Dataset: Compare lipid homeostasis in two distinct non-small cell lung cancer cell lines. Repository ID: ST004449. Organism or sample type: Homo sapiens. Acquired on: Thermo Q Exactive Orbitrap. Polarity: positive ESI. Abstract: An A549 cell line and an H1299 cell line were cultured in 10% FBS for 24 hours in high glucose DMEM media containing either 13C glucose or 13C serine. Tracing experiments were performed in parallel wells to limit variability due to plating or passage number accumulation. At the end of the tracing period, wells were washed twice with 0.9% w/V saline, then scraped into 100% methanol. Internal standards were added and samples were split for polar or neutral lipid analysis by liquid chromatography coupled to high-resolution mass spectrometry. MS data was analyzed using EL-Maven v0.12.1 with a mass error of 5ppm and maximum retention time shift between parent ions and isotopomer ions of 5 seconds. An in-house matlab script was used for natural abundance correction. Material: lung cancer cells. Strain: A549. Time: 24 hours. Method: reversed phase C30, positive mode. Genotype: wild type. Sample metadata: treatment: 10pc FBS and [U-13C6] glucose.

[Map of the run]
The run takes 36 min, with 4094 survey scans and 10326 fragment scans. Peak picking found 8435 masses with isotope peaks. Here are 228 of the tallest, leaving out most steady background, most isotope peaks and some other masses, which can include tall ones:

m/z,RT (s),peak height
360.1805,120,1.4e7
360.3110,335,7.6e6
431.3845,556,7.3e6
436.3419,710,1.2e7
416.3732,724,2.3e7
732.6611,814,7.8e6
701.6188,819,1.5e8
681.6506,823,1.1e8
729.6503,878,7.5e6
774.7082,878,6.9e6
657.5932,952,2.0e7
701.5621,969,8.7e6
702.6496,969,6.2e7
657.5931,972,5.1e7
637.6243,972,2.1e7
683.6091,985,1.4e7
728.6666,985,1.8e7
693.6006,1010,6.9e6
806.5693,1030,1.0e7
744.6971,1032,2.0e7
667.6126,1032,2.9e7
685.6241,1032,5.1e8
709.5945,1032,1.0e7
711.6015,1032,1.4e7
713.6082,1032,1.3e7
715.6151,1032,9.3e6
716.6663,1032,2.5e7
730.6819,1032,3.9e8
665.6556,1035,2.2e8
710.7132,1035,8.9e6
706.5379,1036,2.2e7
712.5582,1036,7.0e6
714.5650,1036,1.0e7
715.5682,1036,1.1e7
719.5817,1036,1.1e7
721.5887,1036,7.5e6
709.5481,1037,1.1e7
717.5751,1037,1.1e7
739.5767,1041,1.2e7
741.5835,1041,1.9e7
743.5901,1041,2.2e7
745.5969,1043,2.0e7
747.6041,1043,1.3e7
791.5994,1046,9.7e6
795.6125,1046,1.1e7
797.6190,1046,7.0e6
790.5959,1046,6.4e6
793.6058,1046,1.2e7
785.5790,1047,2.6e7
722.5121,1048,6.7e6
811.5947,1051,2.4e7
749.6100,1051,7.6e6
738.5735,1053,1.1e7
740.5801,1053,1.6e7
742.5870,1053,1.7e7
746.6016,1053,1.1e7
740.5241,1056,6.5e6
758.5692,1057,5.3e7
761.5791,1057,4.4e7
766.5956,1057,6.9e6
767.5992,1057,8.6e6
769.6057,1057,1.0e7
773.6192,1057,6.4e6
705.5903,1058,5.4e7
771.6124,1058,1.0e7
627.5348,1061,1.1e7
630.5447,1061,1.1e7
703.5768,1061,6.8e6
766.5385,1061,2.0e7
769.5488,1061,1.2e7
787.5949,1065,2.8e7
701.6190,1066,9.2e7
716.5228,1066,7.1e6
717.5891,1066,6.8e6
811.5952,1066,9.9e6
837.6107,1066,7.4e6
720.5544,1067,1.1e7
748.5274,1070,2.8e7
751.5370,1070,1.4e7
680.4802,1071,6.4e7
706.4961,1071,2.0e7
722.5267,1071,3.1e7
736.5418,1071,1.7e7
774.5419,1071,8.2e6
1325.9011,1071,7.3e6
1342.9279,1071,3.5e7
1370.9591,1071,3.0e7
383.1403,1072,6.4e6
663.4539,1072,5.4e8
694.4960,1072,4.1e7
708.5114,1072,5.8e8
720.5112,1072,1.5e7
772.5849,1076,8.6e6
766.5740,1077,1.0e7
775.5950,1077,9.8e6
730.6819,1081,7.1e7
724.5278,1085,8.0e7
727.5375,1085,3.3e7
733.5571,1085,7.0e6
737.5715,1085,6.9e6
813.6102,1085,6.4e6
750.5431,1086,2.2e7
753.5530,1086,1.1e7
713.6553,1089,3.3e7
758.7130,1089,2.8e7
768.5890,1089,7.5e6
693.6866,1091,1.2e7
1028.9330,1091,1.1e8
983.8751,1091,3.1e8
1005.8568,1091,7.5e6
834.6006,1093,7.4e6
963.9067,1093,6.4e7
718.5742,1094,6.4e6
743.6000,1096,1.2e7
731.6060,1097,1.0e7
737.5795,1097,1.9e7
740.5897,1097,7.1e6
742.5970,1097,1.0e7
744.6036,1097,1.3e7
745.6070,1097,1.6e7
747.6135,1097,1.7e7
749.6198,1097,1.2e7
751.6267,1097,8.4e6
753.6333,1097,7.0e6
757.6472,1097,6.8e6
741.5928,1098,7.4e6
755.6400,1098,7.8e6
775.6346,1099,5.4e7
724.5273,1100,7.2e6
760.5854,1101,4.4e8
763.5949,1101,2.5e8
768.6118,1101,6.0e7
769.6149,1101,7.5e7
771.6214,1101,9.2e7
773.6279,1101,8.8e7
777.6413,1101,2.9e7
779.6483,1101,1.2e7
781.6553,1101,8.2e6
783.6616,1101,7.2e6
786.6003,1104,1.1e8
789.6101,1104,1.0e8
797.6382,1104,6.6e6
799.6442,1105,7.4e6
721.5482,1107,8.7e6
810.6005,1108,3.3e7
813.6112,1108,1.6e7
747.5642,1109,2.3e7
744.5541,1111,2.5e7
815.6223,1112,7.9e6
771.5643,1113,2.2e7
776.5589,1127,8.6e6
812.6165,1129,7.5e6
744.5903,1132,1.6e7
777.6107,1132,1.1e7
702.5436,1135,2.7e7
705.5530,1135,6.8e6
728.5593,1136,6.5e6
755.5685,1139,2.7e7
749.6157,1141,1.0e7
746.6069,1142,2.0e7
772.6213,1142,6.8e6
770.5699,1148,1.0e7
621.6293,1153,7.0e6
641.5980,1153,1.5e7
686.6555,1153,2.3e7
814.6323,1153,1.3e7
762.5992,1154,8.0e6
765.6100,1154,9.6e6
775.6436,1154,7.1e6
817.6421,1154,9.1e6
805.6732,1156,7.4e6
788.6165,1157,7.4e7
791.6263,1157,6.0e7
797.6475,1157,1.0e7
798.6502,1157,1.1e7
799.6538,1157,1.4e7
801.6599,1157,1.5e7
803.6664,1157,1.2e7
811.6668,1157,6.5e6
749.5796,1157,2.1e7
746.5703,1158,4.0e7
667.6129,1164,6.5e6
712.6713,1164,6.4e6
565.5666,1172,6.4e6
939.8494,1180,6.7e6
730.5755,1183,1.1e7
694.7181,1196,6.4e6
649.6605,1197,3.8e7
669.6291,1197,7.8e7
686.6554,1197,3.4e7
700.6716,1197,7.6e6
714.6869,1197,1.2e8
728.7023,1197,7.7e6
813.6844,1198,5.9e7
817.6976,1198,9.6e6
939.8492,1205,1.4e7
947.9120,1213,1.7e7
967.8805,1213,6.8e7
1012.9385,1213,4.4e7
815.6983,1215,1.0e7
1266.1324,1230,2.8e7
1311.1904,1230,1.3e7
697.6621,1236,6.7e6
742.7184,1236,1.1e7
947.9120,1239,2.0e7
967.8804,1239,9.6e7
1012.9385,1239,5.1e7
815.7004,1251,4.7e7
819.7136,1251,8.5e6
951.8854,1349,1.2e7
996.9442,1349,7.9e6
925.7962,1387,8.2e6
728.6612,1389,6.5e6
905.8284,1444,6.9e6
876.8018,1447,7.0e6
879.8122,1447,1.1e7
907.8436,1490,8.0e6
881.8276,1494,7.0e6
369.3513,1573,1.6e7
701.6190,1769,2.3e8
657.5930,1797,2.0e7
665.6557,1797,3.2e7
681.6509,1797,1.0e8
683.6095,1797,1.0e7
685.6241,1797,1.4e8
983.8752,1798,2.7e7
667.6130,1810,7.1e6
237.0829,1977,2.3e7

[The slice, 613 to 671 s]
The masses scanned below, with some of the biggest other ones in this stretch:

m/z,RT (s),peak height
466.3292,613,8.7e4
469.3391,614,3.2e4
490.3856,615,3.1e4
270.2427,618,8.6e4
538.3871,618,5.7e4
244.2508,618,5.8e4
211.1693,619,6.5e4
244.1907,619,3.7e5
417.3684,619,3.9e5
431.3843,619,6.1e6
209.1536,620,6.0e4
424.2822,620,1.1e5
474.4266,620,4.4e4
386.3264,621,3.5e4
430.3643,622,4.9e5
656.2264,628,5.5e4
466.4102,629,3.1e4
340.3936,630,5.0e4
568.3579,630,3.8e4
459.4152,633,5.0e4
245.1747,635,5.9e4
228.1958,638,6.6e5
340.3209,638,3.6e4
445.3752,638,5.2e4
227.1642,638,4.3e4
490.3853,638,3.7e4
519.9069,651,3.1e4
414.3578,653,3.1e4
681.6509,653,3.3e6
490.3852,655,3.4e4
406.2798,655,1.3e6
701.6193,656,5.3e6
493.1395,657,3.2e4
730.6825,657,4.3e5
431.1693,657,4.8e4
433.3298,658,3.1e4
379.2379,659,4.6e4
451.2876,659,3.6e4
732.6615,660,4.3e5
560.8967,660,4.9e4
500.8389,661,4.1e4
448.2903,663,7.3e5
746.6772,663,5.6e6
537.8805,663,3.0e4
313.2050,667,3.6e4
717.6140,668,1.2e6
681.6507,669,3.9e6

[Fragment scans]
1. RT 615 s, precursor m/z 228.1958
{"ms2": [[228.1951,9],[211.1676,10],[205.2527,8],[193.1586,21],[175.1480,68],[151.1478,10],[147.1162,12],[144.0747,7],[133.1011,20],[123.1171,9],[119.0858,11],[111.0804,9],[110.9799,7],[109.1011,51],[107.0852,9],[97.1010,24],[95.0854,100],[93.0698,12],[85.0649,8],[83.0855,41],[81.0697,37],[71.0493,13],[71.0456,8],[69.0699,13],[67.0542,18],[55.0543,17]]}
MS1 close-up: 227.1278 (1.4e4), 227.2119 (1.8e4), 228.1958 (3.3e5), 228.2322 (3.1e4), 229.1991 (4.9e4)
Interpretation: The ion is C13H26NO2+. (p = 1.00).
Assigned peaks: 55.0543: C4H7+; 67.0542: C5H7+; 69.0699: C5H9+; 71.0493: C4H7O+; 81.0697: C6H9+; 83.0855: C6H11+; 85.0649: C5H9O+; 93.0698: C7H9+; 95.0854: C7H11+; 97.1010: C7H13+; 107.0852: C8H11+; 109.1011: C8H13+; 111.0804: C7H11O+; 119.0858: C9H11+; 123.1171: C9H15+; 133.1011: C10H13+; 147.1162: C11H15+; 151.1478: C11H19+; 175.1480: C13H19+; 193.1586: C13H21O+; 228.1951: C13H26NO2+ precursor

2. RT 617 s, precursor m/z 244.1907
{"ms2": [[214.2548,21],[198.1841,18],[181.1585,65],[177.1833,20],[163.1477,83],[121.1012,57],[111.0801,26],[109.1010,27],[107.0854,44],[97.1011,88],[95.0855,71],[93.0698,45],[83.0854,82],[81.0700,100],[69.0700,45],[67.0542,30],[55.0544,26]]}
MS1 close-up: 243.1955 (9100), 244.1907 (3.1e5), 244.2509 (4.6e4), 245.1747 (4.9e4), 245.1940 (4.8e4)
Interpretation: C13H26NO3+; most likely C13H25NO3 as [M+H]+. No structure assigned. (p = 0.88). Likely class: Fatty Acyls.
Assigned peaks: 55.0544: C4H7+; 67.0542: C5H7+; 69.0700: C5H9+; 81.0700: C6H9+; 83.0854: C6H11+; 93.0698: C7H9+; 95.0855: C7H11+; 97.1011: C7H13+; 107.0854: C8H11+; 109.1010: C8H13+; 111.0801: C7H11O+; 121.1012: C9H13+; 163.1477: C12H19+; 181.1585: C12H21O+; 198.1841: C12H24NO+
Candidates for C13H25NO3 [M+H]+, with the chance of each: 13-amino-13-oxotridecanoic acid, NC(=O)CCCCCCCCCCCC(=O)O (in silico), p=13%; none of these, p=87%

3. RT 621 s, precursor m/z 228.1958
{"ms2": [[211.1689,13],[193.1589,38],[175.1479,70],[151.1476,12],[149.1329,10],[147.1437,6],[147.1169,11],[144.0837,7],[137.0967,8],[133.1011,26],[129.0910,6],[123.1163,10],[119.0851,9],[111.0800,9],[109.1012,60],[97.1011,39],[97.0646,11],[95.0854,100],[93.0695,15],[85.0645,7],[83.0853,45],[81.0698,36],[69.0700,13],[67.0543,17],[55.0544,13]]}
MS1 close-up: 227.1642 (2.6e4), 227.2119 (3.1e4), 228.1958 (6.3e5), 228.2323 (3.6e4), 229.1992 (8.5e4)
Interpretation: The ion is C13H26NO2+. (p = 1.00). Likely class: Fatty Acyls.
Assigned peaks: 55.0544: C4H7+; 67.0543: C5H7+; 69.0700: C5H9+; 81.0698: C6H9+; 83.0853: C6H11+; 85.0645: C5H9O+; 93.0695: C7H9+; 95.0854: C7H11+; 97.0646: C6H9O+; 97.1011: C7H13+; 109.1012: C8H13+; 111.0800: C7H11O+; 119.0851: C9H11+; 123.1163: C9H15+; 129.0910: C7H13O2+; 133.1011: C10H13+; 147.1169: C11H15+; 149.1329: C11H17+; 151.1476: C11H19+; 175.1479: C13H19+; 193.1589: C13H21O+; 211.1689: C13H23O2+

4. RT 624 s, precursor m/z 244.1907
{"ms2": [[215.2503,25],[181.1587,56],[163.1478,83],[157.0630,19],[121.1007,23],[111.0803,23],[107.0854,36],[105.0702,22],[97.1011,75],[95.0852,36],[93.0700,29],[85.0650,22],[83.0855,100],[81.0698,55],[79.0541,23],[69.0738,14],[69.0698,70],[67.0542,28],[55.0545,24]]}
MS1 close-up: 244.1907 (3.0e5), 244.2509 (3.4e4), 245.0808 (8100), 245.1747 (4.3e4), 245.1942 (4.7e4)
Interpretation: The ion is C13H26NO3+. (p = 1.00).
Assigned peaks: 55.0545: C4H7+; 67.0542: C5H7+; 69.0698: C5H9+; 79.0541: C6H7+; 81.0698: C6H9+; 83.0855: C6H11+; 85.0650: C5H9O+; 93.0700: C7H9+; 95.0852: C7H11+; 97.1011: C7H13+; 105.0702: C8H9+; 107.0854: C8H11+; 111.0803: C7H11O+; 121.1007: C9H13+; 163.1478: C12H19+; 181.1587: C12H21O+

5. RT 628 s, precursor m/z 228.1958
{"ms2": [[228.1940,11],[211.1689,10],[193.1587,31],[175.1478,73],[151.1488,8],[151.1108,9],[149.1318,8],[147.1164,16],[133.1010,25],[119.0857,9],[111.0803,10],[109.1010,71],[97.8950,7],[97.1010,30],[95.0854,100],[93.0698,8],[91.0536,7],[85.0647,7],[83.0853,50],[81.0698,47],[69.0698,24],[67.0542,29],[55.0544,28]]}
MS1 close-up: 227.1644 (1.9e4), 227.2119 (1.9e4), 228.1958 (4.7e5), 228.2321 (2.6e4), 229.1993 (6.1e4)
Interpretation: The ion is C13H26NO2+. (p = 1.00). Likely class: Fatty Acyls.
Assigned peaks: 55.0544: C4H7+; 67.0542: C5H7+; 69.0698: C5H9+; 81.0698: C6H9+; 83.0853: C6H11+; 85.0647: C5H9O+; 91.0536: C7H7+; 93.0698: C7H9+; 95.0854: C7H11+; 97.1010: C7H13+; 109.1010: C8H13+; 111.0803: C7H11O+; 119.0857: C9H11+; 133.1010: C10H13+; 147.1164: C11H15+; 149.1318: C11H17+; 151.1108: C10H15O+; 151.1488: C11H19+; 175.1478: C13H19+; 193.1587: C13H21O+; 211.1689: C13H23O2+; 228.1940: C13H26NO2+ precursor

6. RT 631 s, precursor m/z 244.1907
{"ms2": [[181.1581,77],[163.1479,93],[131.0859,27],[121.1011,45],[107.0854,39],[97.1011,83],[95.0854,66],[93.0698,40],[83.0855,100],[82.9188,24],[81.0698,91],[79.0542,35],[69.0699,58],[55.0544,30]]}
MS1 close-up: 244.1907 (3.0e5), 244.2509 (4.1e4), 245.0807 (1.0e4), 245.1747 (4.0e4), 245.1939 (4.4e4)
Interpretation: The ion is C13H26NO3+. (p = 1.00).
Assigned peaks: 55.0544: C4H7+; 69.0699: C5H9+; 79.0542: C6H7+; 81.0698: C6H9+; 83.0855: C6H11+; 93.0698: C7H9+; 95.0854: C7H11+; 97.1011: C7H13+; 107.0854: C8H11+; 121.1011: C9H13+; 131.0859: C10H11+; 163.1479: C12H19+; 181.1581: C12H21O+

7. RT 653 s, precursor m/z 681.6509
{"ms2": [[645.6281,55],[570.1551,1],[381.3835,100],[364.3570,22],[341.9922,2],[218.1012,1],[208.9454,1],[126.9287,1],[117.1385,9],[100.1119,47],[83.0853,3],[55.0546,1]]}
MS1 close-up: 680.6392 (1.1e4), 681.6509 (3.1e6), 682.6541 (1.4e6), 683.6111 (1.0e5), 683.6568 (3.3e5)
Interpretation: [M+H]+ of C42H84N2O4; a weak lead is CCCCCCC(O)CCCCCCCCCCC(=O)NCCCCCCNC(=O)CCCCCCCCCCC(O)CCCCCC or something close to it. (p = 0.51).
Assigned peaks: 100.1119: C6H14N+; 117.1385: C6H17N2+; 364.3570: C24H46NO+; 381.3835: C24H49N2O+; 645.6281: C42H81N2O2+

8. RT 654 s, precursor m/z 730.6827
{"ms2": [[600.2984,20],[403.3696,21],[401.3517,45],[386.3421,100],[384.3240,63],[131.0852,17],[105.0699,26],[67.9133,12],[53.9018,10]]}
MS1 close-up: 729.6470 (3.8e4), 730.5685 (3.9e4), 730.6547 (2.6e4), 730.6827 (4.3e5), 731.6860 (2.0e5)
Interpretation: By mass alone: 131.0852 C10H11+, 105.0699 C8H9+. Ranked ion formulas (unconfirmed): C44H93NO4P+ 0.43; C46H88N3O3+ 0.14.

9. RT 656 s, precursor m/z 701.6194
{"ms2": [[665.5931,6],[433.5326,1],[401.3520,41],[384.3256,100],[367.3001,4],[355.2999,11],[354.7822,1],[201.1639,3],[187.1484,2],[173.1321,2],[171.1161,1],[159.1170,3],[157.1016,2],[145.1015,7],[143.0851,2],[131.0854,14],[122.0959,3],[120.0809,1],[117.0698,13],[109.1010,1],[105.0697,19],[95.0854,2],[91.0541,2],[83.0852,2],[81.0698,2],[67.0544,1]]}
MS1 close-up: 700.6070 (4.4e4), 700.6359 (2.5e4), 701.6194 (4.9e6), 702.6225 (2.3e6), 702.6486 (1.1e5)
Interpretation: [M+H]+ of C44H80N2O4; a weak lead is CCCCCCC(O)CCCCCCCCCCC(=O)NCc1cccc(CNC(=O)CCCCCCCCCCC(O)CCCCCC)c1 or something close to it. (p = 0.54). Likely class: Fatty Acyls.
Assigned peaks: 105.0697: C8H9+; 117.0698: C9H9+; 131.0854: C10H11+; 145.1015: C11H13+; 355.2999: C25H39O+; 367.3001: C26H39O+; 384.3256: C26H42NO+; 401.3520: C26H45N2O+

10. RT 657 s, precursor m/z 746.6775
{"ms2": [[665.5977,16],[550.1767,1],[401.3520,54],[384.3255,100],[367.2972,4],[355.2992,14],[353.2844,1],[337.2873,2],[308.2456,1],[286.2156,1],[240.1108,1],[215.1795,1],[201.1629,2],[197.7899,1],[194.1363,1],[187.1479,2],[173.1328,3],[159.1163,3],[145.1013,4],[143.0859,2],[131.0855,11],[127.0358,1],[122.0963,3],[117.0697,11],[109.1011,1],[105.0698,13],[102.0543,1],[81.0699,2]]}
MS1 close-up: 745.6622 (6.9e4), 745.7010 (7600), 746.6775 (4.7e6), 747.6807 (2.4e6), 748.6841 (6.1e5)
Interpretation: By mass alone: 131.0855 C10H11+, 117.0697 C9H9+, 105.0698 C8H9+. Ranked ion formulas (unconfirmed): C44H93NO5P+ 0.14.

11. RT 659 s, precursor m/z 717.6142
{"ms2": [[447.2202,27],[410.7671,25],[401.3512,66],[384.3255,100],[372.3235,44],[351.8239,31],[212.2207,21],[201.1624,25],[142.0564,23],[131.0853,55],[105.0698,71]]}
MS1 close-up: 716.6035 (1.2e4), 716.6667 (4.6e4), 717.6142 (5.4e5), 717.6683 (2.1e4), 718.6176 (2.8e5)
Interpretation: By mass alone: 131.0853 C10H11+, 105.0698 C8H9+. Ranked ion formulas (unconfirmed): C44H81N2O5+ 0.23.

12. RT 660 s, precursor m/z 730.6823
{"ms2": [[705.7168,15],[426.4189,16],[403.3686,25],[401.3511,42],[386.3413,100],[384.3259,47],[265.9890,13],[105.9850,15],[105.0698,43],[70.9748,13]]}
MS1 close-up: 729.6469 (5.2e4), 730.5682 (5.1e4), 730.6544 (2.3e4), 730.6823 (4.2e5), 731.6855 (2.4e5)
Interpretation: By mass alone: 105.0698 C8H9+. Ranked ion formulas (unconfirmed): C46H88N3O3+ 0.17.

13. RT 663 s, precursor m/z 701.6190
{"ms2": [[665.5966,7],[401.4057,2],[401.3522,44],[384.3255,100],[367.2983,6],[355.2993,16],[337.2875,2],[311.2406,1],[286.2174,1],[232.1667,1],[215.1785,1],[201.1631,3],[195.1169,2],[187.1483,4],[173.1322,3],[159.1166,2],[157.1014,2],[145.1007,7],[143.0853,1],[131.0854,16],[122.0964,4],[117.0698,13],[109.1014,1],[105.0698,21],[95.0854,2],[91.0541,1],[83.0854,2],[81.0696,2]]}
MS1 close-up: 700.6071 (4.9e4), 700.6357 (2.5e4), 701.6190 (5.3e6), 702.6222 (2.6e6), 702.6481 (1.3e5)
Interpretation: [M+H]+ of C44H80N2O4; a weak lead is CCCCCCC(O)CCCCCCCCCCC(=O)NCc1cccc(CNC(=O)CCCCCCCCCCC(O)CCCCCC)c1 or something close to it. (p = 0.54).
Assigned peaks: 105.0698: C8H9+; 117.0698: C9H9+; 122.0964: C8H12N+; 131.0854: C10H11+; 145.1007: C11H13+; 355.2993: C25H39O+; 367.2983: C26H39O+; 384.3255: C26H42NO+; 401.3522: C26H45N2O+; 665.5966: C44H77N2O2+

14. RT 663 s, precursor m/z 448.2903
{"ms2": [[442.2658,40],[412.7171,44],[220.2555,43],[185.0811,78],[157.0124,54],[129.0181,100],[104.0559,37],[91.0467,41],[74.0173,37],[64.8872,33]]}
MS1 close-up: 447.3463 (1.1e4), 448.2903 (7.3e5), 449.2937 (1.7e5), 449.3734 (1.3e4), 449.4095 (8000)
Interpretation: Best ion formula, uncertain: C22H42NO8+. Some main peaks are unassigned, so the spectrum may be mixed.

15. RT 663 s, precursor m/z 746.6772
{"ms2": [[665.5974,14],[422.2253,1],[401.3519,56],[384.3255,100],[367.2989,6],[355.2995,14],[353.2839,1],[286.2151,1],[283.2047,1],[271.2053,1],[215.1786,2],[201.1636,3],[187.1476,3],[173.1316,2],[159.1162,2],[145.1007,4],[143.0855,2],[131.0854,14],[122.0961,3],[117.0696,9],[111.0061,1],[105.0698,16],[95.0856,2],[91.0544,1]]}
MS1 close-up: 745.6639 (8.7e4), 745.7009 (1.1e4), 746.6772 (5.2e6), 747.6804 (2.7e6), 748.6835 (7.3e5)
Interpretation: By mass alone: 131.0854 C10H11+, 117.0696 C9H9+, 105.0698 C8H9+. Ranked ion formulas (unconfirmed): C46H88N3O4+ 0.26.

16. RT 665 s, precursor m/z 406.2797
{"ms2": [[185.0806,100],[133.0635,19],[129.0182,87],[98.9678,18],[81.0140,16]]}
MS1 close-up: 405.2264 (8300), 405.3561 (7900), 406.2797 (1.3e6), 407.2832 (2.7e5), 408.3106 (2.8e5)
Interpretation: C20H40NO7+; most likely C20H36O7 as [M+NH4]+. No structure assigned. This scan alone may not settle the call. (p = 0.93).
Assigned peaks: 129.0182: C5H5O4+; 185.0806: C9H13O4+
Candidates for C20H36O7 [M+NH4]+, with the chance of each: CCCCCCOC(=O)C(O)(CC(=O)OCCCC)CC(=O)OCCCC, p=25%; CCCCCCOC(=O)CC(O)(CC(=O)OCCCC)C(=O)OCCCC (in silico), p=13%; tributyl 2-ethoxypropane-1,2,3-tricarboxylate, CCCCOC(=O)CC(CC(=O)OCCCC)(OCC)C(=O)OCCCC, p=3%; none of these, p=59%

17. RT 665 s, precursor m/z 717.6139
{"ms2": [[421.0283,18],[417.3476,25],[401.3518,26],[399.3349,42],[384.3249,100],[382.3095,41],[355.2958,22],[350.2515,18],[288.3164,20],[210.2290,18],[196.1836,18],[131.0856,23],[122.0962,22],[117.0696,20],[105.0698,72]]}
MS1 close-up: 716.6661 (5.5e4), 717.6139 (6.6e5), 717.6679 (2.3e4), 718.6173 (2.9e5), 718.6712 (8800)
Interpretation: By mass alone: 131.0856 C10H11+, 122.0962 C8H12N+, 117.0696 C9H9+, 105.0698 C8H9+. Ranked ion formulas (unconfirmed): C44H81N2O5+ 0.27.

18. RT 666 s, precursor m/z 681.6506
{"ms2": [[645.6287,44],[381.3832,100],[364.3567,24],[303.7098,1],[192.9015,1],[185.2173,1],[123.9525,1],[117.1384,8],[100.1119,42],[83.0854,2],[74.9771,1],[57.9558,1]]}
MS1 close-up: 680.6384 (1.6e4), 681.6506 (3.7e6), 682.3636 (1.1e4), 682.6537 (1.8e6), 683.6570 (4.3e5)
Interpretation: [M+H]+ of C42H84N2O4; a weak lead is CCCCCCC(O)CCCCCCCCCCC(=O)NCCCCCCNC(=O)CCCCCCCCCCC(O)CCCCCC or something close to it. (p = 0.51). Likely class: Fatty Acyls.
Assigned peaks: 100.1119: C6H14N+; 117.1384: C6H17N2+; 364.3567: C24H46NO+; 381.3832: C24H49N2O+; 645.6287: C42H81N2O2+

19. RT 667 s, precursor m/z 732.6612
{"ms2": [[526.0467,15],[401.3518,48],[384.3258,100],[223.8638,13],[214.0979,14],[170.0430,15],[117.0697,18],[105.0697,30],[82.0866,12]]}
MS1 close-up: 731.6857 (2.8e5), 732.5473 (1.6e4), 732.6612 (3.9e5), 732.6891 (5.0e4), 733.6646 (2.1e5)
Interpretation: By mass alone: 117.0697 C9H9+, 105.0697 C8H9+. Ranked ion formulas (unconfirmed): C45H86N3O4+ 0.47.

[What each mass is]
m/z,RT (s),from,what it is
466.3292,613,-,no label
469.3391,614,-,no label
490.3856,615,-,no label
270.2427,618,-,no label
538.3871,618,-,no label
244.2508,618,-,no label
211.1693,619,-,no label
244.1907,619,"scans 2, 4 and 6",probably C13H25NO3 [M+H]+
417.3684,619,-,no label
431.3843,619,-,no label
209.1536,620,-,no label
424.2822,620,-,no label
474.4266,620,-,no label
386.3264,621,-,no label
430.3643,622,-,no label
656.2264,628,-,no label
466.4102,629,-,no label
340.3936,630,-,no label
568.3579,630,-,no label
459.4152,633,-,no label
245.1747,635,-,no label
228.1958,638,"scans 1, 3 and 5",C13H26NO2+
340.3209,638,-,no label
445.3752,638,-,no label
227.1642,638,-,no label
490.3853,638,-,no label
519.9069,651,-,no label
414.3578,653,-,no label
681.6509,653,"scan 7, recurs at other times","tentatively CCCCCCC(O)CCCCCCCCCCC(=O)NCCCCCCNC(=O)CCCCCCCCCCC(O)CCCCCC or an isomer, C42H84N2O4 [M+H]+, usually a lab contaminant (perhaps background, or a peak's tail)"
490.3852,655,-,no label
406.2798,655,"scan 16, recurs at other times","probably C20H36O7 [M+NH4]+ (perhaps background, or a peak's tail)"
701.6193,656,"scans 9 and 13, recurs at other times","tentatively CCCCCCC(O)CCCCCCCCCCC(=O)NCc1cccc(CNC(=O)CCCCCCCCCCC(O)CCCCCC)c1 or an isomer, C44H80N2O4 [M+H]+, usually a lab contaminant (perhaps background, or a peak's tail)"
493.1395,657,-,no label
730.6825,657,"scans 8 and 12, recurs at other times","no label (perhaps background, or a peak's tail)"
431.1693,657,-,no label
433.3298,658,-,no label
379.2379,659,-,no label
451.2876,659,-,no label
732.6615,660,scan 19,no label
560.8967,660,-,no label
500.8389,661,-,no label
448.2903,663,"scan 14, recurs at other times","tentatively C22H42NO8+ (the spectrum may be mixed) (perhaps background, or a peak's tail)"
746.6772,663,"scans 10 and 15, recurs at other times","no label (perhaps background, or a peak's tail)"
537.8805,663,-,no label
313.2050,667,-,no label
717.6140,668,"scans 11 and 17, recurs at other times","no label (perhaps background, or a peak's tail)"
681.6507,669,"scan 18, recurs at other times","tentatively CCCCCCC(O)CCCCCCCCCCC(=O)NCCCCCCNC(=O)CCCCCCCCCCC(O)CCCCCC or an isomer, C42H84N2O4 [M+H]+, usually a lab contaminant (perhaps background, or a peak's tail)"